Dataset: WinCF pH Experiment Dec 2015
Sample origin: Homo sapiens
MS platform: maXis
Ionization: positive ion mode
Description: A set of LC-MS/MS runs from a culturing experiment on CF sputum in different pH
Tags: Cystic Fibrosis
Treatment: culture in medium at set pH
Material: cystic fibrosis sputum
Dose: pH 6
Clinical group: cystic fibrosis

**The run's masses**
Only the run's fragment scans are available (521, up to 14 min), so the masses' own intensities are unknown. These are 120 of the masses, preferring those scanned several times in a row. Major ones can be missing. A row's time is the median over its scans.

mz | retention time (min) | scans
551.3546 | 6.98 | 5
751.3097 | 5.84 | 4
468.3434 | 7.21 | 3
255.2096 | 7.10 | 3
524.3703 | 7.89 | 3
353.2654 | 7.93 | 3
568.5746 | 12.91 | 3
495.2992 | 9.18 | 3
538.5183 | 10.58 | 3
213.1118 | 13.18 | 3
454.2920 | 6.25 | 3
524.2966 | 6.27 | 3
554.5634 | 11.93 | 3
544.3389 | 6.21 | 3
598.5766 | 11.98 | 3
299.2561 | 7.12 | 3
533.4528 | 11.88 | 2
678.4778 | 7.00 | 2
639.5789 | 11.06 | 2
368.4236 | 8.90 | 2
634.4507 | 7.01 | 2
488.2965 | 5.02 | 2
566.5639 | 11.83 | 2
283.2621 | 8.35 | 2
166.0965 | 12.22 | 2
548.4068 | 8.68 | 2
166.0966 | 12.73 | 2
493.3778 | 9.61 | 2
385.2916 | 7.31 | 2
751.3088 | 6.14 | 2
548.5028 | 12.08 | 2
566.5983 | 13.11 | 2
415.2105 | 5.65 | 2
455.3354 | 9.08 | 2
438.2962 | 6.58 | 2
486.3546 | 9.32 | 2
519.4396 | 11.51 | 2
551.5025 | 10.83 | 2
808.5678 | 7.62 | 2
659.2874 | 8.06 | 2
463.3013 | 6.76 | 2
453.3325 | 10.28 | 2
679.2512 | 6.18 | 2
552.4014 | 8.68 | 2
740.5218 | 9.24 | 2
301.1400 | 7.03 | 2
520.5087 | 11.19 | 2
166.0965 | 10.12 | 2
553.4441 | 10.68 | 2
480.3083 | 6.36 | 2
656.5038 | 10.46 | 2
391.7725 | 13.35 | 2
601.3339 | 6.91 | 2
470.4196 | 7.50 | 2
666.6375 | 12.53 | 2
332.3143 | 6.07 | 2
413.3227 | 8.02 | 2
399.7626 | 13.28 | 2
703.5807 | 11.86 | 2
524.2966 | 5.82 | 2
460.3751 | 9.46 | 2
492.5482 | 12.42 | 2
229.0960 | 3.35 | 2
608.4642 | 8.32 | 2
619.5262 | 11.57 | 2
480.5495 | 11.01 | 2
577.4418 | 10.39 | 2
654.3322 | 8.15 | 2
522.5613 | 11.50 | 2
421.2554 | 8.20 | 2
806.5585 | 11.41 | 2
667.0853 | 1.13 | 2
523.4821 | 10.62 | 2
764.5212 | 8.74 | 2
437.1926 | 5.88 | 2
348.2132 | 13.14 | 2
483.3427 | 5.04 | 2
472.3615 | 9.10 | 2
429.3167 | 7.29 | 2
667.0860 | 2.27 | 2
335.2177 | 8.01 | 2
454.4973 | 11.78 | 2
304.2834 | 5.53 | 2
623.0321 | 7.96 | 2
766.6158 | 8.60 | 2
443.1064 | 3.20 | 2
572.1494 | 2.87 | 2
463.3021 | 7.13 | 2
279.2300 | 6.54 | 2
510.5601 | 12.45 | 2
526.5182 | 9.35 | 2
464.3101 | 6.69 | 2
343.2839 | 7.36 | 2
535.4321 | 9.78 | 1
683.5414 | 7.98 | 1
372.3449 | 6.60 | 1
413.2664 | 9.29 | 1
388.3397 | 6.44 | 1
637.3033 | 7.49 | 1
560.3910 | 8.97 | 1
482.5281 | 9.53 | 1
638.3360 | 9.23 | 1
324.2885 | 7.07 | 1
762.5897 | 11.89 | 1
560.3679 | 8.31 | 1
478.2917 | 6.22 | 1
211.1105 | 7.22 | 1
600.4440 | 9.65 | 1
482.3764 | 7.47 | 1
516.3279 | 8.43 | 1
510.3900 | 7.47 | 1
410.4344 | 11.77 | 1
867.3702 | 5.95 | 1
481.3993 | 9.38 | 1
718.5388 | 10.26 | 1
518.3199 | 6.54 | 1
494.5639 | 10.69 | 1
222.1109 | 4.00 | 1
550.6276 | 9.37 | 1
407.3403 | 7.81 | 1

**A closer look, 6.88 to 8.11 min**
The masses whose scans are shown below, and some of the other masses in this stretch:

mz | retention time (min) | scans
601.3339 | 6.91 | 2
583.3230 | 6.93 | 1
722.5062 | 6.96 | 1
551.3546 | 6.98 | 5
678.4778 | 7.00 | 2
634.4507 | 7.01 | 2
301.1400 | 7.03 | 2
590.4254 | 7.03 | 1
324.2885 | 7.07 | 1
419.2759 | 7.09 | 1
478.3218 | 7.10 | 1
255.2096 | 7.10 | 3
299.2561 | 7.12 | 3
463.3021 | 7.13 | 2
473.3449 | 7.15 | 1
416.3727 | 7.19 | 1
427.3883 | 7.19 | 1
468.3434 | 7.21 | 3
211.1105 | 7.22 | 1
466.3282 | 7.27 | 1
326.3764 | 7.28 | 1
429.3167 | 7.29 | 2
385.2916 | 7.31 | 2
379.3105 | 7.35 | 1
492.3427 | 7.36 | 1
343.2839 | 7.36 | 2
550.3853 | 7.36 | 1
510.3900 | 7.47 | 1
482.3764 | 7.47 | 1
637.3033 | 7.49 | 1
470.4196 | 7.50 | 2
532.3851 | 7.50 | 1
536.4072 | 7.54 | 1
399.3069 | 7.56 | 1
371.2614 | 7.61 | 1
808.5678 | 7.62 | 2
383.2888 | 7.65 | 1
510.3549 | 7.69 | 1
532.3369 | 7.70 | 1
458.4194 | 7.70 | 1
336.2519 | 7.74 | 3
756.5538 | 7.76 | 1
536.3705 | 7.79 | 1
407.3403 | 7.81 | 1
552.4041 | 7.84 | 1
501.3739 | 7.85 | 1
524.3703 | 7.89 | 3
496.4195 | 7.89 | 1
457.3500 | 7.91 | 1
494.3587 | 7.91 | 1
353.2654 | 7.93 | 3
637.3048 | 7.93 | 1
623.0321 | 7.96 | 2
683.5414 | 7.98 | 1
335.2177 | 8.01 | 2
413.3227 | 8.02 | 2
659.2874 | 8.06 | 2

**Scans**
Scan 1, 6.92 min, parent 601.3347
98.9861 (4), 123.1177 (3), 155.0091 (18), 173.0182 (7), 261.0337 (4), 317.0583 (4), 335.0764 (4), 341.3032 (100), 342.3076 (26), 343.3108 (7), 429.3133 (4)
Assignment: Probably LPI 18:0, C27H53O12P, as [M+H]+. (p = 0.75).
Peak formulas, by exact mass:
155.0091 C3H8O5P+
341.3032 C21H41O3+

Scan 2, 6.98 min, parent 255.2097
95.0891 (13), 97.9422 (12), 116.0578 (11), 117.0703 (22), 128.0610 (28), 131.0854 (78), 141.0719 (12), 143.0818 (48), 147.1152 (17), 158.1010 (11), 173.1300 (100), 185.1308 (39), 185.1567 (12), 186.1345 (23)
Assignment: Tentative composition C19H27+. Some main peaks are unassigned, so the spectrum may be mixed.

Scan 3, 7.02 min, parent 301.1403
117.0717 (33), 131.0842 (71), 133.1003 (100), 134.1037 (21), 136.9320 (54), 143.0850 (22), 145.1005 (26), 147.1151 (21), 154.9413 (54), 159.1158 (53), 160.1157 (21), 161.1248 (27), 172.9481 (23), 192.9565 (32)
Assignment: Tentative composition C16H22NaO4+. A better scan would help confirm this.

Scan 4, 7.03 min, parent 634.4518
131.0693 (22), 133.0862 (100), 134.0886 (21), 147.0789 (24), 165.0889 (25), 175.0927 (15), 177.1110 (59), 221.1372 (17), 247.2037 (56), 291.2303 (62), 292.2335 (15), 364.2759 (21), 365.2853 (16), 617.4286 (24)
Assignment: Tentatively Nonoxynol-9, CCCCCCCCCc1ccc(OCCOCCOCCOCCOCCOCCOCCOCCOCCO)cc1 (C33H60O10, [M+NH4]+). (p = 0.50).
Chance of each structure for C33H60O10 [M+NH4]+:
Nonoxynol-9, CCCCCCCCCc1ccc(OCCOCCOCCOCCOCCOCCOCCOCCOCCO)cc1, p=0.50
CCC(C)CCC(CC)c1ccc(OCCOCCOCCOCCOCCOCCOCCOCCOCCO)cc1, p=0.07
CCC(C)CC(C)(CC)c1ccc(OCCOCCOCCOCCOCCOCCOCCOCCOCCO)cc1, p=0.06
CCCCCCC(C)(C)c1ccc(OCCOCCOCCOCCOCCOCCOCCOCCOCCO)cc1, p=0.05
not listed, p=0.32
Peak formulas, by exact mass:
131.0693 C6H11O3+
133.0862 C6H13O3+
147.0789 C10H11O+
177.1110 C8H17O4+
221.1372 C10H21O5+
247.2037 C17H27O+
291.2303 C19H31O2+

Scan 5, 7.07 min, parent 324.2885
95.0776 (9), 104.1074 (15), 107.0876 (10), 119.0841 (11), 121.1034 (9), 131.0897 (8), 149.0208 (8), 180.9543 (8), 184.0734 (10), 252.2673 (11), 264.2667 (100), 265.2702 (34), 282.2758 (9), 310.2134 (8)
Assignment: The ion is C20H38NO2+. (p = 0.97).
Peak formulas, by exact mass:
104.1074 C5H14NO+
119.0841 C9H11+
252.2673 C17H34N+ (loss of C3H4O2)
264.2667 C18H34N+ (loss of C2H4O2)

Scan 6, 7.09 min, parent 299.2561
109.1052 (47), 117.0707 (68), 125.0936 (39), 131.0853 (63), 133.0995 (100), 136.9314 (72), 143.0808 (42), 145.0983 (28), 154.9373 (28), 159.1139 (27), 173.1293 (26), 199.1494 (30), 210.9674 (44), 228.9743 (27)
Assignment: The ion is C18H35O3+. Some main peaks are unassigned, so the spectrum may be mixed.

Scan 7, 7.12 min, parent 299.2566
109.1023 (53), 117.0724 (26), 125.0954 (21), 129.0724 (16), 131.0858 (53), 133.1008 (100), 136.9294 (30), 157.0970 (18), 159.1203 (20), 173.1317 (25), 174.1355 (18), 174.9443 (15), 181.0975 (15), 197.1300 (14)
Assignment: The ion is C18H35O3+. Some main peaks are unassigned, so the spectrum may be mixed.

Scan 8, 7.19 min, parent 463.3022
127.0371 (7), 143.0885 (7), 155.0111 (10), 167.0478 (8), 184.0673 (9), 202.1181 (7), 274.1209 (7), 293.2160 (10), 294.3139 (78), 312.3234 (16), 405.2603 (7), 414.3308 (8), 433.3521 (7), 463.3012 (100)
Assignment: Unassigned.

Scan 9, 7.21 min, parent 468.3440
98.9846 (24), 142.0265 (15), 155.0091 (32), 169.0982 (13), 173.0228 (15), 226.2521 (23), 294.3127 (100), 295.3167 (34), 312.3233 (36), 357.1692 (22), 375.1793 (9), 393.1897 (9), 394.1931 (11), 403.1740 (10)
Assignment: Probably LPE O-18:0, C23H50NO6P, as [M+H]+. A better scan would help confirm this. (p = 0.73).
Peak formulas, by exact mass:
98.9846 H4O4P+
142.0265 C2H9NO4P+
155.0091 C3H8O5P+
169.0982 C6H18O3P+
226.2521 C15H32N+
294.3127 C20H40N+
312.3233 C20H42NO+

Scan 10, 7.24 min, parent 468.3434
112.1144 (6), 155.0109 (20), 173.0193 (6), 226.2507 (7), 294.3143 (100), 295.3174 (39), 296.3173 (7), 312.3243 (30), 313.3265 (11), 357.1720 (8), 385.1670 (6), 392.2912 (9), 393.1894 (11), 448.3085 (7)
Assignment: Tentative composition C23H51NO6P+. (p = 0.58).
Peak formulas, by exact mass:
155.0109 C3H8O5P+
173.0193 C3H10O6P+
226.2507 C15H32N+
294.3143 C20H40N+
312.3243 C20H42NO+
392.2912 C20H43NO4P+ (loss of C3H8O2)

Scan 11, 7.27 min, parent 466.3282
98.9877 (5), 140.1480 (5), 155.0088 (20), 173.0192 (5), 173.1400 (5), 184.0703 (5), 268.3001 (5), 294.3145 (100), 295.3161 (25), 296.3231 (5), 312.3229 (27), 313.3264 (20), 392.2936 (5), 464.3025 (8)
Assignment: Likely formula C23H48NO6P ([M+H]+, ion C23H49NO6P+). (p = 0.91).
Chance of each structure for C23H48NO6P [M+H]+:
CCCCCCCCC=CCCCCCCCCNCCOP(=O)(O)OCC(O)CO (in silico), p=0.09
not listed, p=0.91
Peak formulas, by exact mass:
155.0088 C3H8O5P+
173.0192 C3H10O6P+
268.3001 C18H38N+
294.3145 C20H40N+
312.3229 C20H42NO+
392.2936 C20H43NO4P+ (loss of C3H6O2)

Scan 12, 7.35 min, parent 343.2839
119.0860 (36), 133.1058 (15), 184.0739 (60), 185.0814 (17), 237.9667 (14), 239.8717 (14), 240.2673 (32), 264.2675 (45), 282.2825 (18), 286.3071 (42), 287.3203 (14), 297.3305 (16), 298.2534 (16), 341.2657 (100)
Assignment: Low-mass fragments fit 119.0860 C9H11+.

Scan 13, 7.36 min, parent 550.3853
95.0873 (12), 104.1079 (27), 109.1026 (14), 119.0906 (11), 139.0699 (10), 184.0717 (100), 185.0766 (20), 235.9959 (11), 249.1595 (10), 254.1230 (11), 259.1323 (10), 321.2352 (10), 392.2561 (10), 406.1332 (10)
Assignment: Level 3: LPC 20:1 | C28H56NO7P | [M+H]+. Double-bond position and branching are not determined.
Peak formulas, by exact mass:
184.0717 C5H15NO4P+
249.1595 C12H26O3P+
259.1323 C16H19O3+
392.2561 C19H39NO5P+

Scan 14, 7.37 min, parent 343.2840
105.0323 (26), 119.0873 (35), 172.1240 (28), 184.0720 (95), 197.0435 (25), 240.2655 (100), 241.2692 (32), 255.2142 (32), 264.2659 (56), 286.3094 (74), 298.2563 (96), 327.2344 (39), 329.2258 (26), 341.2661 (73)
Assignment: Unknown.

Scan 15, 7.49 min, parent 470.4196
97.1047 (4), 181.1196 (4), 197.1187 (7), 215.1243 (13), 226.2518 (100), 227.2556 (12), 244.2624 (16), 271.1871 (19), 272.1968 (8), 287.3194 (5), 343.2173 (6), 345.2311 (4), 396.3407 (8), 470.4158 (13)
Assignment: Tentative composition C28H56NO4+. A better scan would help confirm this. (p = 0.81).
Chance of each structure for C28H52O4 [M+NH4]+:
3-hydroxy octanoic acid-C20:1, CCCCCCCCC=CCCCCCCCCCC(=O)OC(CCCCC)CC(=O)O, p=0.07
not listed, p=0.93
Peak formulas, by exact mass:
226.2518 C15H32N+
244.2624 C15H34NO+
470.4158 C28H56NO4+ precursor

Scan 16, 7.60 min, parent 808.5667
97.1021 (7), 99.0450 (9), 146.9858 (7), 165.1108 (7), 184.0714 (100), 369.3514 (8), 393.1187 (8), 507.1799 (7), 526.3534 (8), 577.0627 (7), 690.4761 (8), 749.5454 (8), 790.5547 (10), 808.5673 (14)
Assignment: Likely formula C42H82NO11P ([M+H]+, ion C42H83NO11P+). (p = 0.75).
Chance of each structure:
CCCCCCCCCCCCCCCC(=O)OCC(COP(=O)([O-])OCC[N+](C)(C)C)OC(=O)CCCCCCCC1OOC(CCCCCCCC)O1 as [M+H]+, p=0.44
CCCCCCCCCCCCCCCC(=O)OCC(COP(=O)(O)OCC[N+](C)(C)C)OC(=O)CCCCCCCC1OOOC1CCCCCCCC as [M]+, p=0.07
not listed, p=0.49
Peak formulas, by exact mass:
165.1108 C7H17O4+
184.0714 C5H15NO4P+
369.3514 C27H45+
790.5547 C42H81NO10P+ (loss of H2O)
808.5673 C42H83NO11P+ precursor

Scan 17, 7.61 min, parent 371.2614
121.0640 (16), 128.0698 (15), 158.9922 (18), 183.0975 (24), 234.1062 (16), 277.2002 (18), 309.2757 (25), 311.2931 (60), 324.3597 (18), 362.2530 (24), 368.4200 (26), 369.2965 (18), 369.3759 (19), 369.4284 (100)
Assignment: No confident match or formula.

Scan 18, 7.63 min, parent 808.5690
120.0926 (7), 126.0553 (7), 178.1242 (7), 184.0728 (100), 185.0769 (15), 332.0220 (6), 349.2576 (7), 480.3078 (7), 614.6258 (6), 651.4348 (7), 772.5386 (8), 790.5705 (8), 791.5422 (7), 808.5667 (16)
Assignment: Likely formula C42H82NO11P ([M+H]+, ion C42H83NO11P+). A better scan would help confirm this. (p = 0.70).
Chance of each structure:
CCCCCCCCCCCCCCCC(=O)OCC(COP(=O)([O-])OCC[N+](C)(C)C)OC(=O)CCCCCCCC1OOC(CCCCCCCC)O1 as [M+H]+, p=0.31
CCCCCCCCCCCCCCCC(=O)OCC(COP(=O)(O)OCC[N+](C)(C)C)OC(=O)CCCCCCCC1OOOC1CCCCCCCC as [M]+, p=0.05
not listed, p=0.64
Peak formulas, by exact mass:
126.0553 C6H8NO2+
184.0728 C5H15NO4P+
349.2576 C18H37O6+
480.3078 C23H47NO7P+
791.5422 C42H80O11P+ (loss of NH3)
808.5667 C42H83NO11P+ precursor

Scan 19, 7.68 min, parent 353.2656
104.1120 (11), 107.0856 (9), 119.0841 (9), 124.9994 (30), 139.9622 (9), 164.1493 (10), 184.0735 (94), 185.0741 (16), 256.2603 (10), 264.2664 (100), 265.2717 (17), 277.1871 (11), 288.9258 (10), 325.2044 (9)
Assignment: Low-mass fragments fit 107.0856 C8H11+.

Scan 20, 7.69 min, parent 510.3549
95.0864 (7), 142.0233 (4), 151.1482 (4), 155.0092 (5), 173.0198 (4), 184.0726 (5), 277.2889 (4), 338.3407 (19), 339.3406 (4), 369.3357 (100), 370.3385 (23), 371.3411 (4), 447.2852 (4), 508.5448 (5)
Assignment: The ion is C25H53NO7P+. (p = 1.00).
Peak formulas, by exact mass:
155.0092 C3H8O5P+
184.0726 C5H15NO4P+
338.3407 C22H44NO+
369.3357 C23H45O3+
447.2852 C23H44O6P+

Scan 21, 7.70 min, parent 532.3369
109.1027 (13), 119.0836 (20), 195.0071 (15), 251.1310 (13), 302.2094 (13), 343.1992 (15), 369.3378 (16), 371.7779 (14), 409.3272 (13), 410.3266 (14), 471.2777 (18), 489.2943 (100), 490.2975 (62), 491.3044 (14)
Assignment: A weak lead: LPE 20:0, C25H52NO7P, [M+Na]+. A better scan would help confirm this. (p = 0.52).
Peak formulas, by exact mass:
343.1992 C16H33NaO4P+
409.3272 C23H46NaO4+
410.3266 C24H44NO4+
489.2943 C23H47NaO7P+ (loss of C2H5N)

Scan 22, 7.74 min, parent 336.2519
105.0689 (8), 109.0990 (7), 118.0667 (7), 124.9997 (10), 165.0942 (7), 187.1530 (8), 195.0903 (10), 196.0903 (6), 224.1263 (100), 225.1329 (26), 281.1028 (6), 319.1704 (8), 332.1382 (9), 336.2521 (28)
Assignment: Likely formula C20H33NO3 ([M+H]+, ion C20H34NO3+). (p = 0.83).
Peak formulas, by exact mass:
105.0689 C8H9+
224.1263 C12H18NO3+
336.2521 C20H34NO3+ precursor

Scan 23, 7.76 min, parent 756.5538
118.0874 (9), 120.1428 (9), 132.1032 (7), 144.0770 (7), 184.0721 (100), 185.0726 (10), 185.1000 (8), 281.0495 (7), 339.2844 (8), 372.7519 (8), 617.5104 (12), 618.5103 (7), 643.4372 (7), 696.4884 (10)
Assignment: Lipid: PC 34:3 (C42H78NO8P, [M+H]+).
Peak formulas, by exact mass:
184.0721 C5H15NO4P+
617.5104 C39H69O5+

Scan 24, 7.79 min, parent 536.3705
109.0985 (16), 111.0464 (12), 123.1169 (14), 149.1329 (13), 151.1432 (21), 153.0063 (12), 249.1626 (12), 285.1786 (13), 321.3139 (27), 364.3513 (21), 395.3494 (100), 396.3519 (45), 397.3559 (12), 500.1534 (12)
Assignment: Level 3: LPE 22:1 | C27H54NO7P | [M+H]+.
Peak formulas, by exact mass:
123.1169 C9H15+
149.1329 C11H17+
249.1626 C19H21+
321.3139 C22H41O+
395.3494 C25H47O3+

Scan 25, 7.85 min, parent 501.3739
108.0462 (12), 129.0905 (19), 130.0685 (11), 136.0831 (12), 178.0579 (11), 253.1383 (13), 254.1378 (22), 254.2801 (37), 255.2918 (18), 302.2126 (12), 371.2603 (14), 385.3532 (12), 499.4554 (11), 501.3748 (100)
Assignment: No confident match or formula.

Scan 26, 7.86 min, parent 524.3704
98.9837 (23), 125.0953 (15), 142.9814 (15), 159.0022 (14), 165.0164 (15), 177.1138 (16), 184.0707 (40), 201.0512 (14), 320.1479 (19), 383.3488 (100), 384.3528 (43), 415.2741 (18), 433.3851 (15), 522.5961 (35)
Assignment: Tentative composition C26H55NO7P+.

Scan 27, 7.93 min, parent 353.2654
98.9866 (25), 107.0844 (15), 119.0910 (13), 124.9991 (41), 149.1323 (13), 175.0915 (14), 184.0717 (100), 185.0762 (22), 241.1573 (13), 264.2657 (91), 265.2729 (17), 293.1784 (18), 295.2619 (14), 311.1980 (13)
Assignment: Low-mass fragments fit 149.1323 C11H17+.

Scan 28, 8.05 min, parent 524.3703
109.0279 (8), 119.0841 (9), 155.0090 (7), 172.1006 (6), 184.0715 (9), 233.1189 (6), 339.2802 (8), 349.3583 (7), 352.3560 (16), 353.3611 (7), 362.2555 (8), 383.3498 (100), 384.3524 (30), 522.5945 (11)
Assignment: Tentative composition C26H55NO7P+. (p = 0.75). Likely class: Glycerophospholipids.
Peak formulas, by exact mass:
109.0279 C6H5O2+
119.0841 C9H11+
155.0090 C3H8O5P+
184.0715 C5H15NO4P+
352.3560 C23H46NO+
383.3498 C24H47O3+

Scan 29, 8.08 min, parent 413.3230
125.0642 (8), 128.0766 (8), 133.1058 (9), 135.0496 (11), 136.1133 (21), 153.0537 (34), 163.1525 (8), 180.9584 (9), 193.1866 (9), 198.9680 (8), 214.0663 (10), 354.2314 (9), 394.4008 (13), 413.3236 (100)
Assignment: Unknown.

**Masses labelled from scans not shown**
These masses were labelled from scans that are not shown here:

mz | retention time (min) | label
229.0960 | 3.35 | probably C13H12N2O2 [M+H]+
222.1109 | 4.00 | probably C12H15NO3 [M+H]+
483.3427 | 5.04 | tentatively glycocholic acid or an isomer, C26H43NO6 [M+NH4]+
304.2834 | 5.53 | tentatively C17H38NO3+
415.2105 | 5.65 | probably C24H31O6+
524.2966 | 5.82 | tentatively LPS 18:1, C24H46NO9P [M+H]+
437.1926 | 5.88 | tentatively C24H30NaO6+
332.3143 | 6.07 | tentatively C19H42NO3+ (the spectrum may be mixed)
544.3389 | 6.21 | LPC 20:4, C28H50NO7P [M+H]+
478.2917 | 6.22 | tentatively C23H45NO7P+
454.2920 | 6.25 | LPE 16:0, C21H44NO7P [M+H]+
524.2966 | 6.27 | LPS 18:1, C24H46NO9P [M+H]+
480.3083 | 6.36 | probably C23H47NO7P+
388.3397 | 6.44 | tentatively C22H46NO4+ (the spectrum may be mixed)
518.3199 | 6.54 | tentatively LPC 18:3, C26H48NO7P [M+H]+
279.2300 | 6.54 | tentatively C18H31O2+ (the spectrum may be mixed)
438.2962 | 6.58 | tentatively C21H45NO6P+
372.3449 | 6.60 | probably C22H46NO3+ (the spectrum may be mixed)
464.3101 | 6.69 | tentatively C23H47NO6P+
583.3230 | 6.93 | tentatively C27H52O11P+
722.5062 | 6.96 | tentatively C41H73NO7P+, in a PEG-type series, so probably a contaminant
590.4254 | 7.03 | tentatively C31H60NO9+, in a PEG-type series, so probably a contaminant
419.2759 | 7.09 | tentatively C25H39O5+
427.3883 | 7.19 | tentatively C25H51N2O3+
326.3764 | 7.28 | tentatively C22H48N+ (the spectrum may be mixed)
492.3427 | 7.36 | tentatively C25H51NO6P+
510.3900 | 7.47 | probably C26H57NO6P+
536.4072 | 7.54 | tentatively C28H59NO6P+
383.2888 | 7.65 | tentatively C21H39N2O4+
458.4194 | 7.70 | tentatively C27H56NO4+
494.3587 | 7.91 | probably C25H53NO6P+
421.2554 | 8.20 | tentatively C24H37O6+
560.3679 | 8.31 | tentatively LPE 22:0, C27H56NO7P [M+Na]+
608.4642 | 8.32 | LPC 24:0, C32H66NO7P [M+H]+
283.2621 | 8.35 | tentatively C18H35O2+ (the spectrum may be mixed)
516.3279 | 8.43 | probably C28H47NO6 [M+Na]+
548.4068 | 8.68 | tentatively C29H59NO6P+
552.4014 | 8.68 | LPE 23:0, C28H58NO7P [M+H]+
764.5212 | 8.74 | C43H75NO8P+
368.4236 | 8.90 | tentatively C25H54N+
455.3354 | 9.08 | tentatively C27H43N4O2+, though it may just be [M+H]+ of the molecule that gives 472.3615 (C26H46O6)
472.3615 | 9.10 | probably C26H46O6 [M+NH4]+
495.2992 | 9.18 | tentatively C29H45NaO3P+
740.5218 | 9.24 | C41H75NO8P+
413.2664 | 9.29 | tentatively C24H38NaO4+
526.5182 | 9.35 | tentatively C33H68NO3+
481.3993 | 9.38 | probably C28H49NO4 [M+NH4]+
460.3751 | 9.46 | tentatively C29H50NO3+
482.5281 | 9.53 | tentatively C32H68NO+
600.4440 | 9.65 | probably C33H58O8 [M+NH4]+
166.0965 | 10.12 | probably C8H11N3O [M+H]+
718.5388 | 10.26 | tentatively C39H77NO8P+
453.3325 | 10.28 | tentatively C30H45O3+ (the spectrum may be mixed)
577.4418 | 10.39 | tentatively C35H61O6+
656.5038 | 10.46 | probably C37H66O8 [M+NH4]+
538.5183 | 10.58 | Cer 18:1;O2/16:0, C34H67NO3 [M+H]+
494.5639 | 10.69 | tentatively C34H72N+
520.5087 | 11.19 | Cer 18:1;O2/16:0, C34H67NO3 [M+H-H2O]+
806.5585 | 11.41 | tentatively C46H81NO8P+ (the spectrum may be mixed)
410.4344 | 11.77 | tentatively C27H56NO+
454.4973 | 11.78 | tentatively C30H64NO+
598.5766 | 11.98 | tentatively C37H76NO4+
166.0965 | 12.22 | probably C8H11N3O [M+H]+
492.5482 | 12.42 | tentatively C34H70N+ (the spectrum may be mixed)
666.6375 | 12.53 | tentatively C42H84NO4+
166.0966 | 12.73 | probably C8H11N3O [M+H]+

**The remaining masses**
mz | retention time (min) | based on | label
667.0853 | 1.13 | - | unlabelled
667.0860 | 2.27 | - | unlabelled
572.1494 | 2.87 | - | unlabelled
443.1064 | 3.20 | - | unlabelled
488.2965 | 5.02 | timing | probably [M+Na]+ of the molecule that gives 483.3427 (tentatively glycocholic acid or an isomer)
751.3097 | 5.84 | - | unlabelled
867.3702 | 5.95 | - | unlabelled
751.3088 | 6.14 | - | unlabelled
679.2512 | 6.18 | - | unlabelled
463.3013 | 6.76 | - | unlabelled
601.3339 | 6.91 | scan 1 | likely LPI 18:0, C27H53O12P [M+H]+
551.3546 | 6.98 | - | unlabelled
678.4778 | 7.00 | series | probably an ethoxylated polymer, one of a series with steps of C2H4O
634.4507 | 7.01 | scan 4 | tentatively Nonoxynol-9, C33H60O10 [M+NH4]+, usually a lab contaminant
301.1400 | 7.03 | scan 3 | tentatively C16H22NaO4+
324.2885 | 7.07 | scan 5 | C20H38NO2+
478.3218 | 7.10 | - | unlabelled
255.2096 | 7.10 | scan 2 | tentatively C19H27+ (the spectrum may be mixed)
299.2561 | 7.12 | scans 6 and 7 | probably C18H35O3+ (the spectrum may be mixed)
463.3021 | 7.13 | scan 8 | unlabelled
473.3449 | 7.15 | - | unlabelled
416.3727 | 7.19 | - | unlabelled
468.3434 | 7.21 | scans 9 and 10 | likely LPE O-18:0, C23H50NO6P [M+H]+
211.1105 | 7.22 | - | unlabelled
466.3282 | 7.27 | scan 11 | probably C23H48NO6P [M+H]+
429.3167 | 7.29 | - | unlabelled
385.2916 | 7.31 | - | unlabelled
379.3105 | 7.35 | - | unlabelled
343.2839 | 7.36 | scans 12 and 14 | unlabelled
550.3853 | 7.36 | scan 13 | LPC 20:1, C28H56NO7P [M+H]+
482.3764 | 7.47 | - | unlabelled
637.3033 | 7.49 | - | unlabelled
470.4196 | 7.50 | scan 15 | tentatively C28H56NO4+
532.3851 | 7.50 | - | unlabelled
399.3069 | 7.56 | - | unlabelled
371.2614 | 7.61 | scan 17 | unlabelled
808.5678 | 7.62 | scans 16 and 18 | probably C42H82NO11P [M+H]+
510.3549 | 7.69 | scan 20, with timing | probably [M+H]+ of the molecule that gives 532.3369 (tentatively LPE 20:0)
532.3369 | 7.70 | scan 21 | tentatively LPE 20:0, C25H52NO7P [M+Na]+
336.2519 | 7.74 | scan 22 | probably C20H33NO3 [M+H]+
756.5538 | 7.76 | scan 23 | PC 34:3, C42H78NO8P [M+H]+
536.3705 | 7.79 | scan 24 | LPE 22:1, C27H54NO7P [M+H]+
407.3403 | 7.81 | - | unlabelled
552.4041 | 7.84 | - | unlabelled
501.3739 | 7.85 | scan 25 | unlabelled
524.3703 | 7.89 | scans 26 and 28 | tentatively C26H55NO7P+
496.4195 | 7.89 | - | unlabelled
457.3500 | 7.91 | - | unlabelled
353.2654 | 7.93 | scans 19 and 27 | unlabelled
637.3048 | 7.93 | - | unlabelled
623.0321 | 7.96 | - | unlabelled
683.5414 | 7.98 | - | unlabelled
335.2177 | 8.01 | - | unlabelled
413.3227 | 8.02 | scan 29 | unlabelled
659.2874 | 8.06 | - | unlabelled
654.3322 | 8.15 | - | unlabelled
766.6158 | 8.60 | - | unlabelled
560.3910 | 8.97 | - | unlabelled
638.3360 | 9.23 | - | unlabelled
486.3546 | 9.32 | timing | probably [M+Na]+ of the molecule that gives 481.3993 (C28H49NO4)
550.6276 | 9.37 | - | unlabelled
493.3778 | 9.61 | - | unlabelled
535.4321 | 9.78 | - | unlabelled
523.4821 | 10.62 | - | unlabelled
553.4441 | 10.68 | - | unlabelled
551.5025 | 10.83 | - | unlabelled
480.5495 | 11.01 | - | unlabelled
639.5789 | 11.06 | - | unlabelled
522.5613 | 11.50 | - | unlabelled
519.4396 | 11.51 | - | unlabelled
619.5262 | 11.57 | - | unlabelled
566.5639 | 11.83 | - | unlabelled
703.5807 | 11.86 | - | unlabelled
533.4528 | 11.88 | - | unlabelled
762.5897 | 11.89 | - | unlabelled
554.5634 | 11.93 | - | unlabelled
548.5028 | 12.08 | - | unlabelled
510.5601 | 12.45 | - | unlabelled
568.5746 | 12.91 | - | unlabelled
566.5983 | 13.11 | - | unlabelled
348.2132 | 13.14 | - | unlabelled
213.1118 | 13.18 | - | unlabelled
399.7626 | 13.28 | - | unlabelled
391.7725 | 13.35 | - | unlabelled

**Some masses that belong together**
- At 5.04 min, 2 masses probably come from one molecule, tentatively glycocholic acid or an isomer (C26H43NO6): 483.3427 [M+NH4]+ and 488.2965 [M+Na]+.
- At 7.70 min, 2 masses probably come from one molecule, tentatively LPE 20:0 (C25H52NO7P): 532.3369 [M+Na]+ and 510.3549 [M+H]+.
- At 9.38 min, 2 masses probably come from one molecule, C28H49NO4: 481.3993 [M+NH4]+ and 486.3546 [M+Na]+.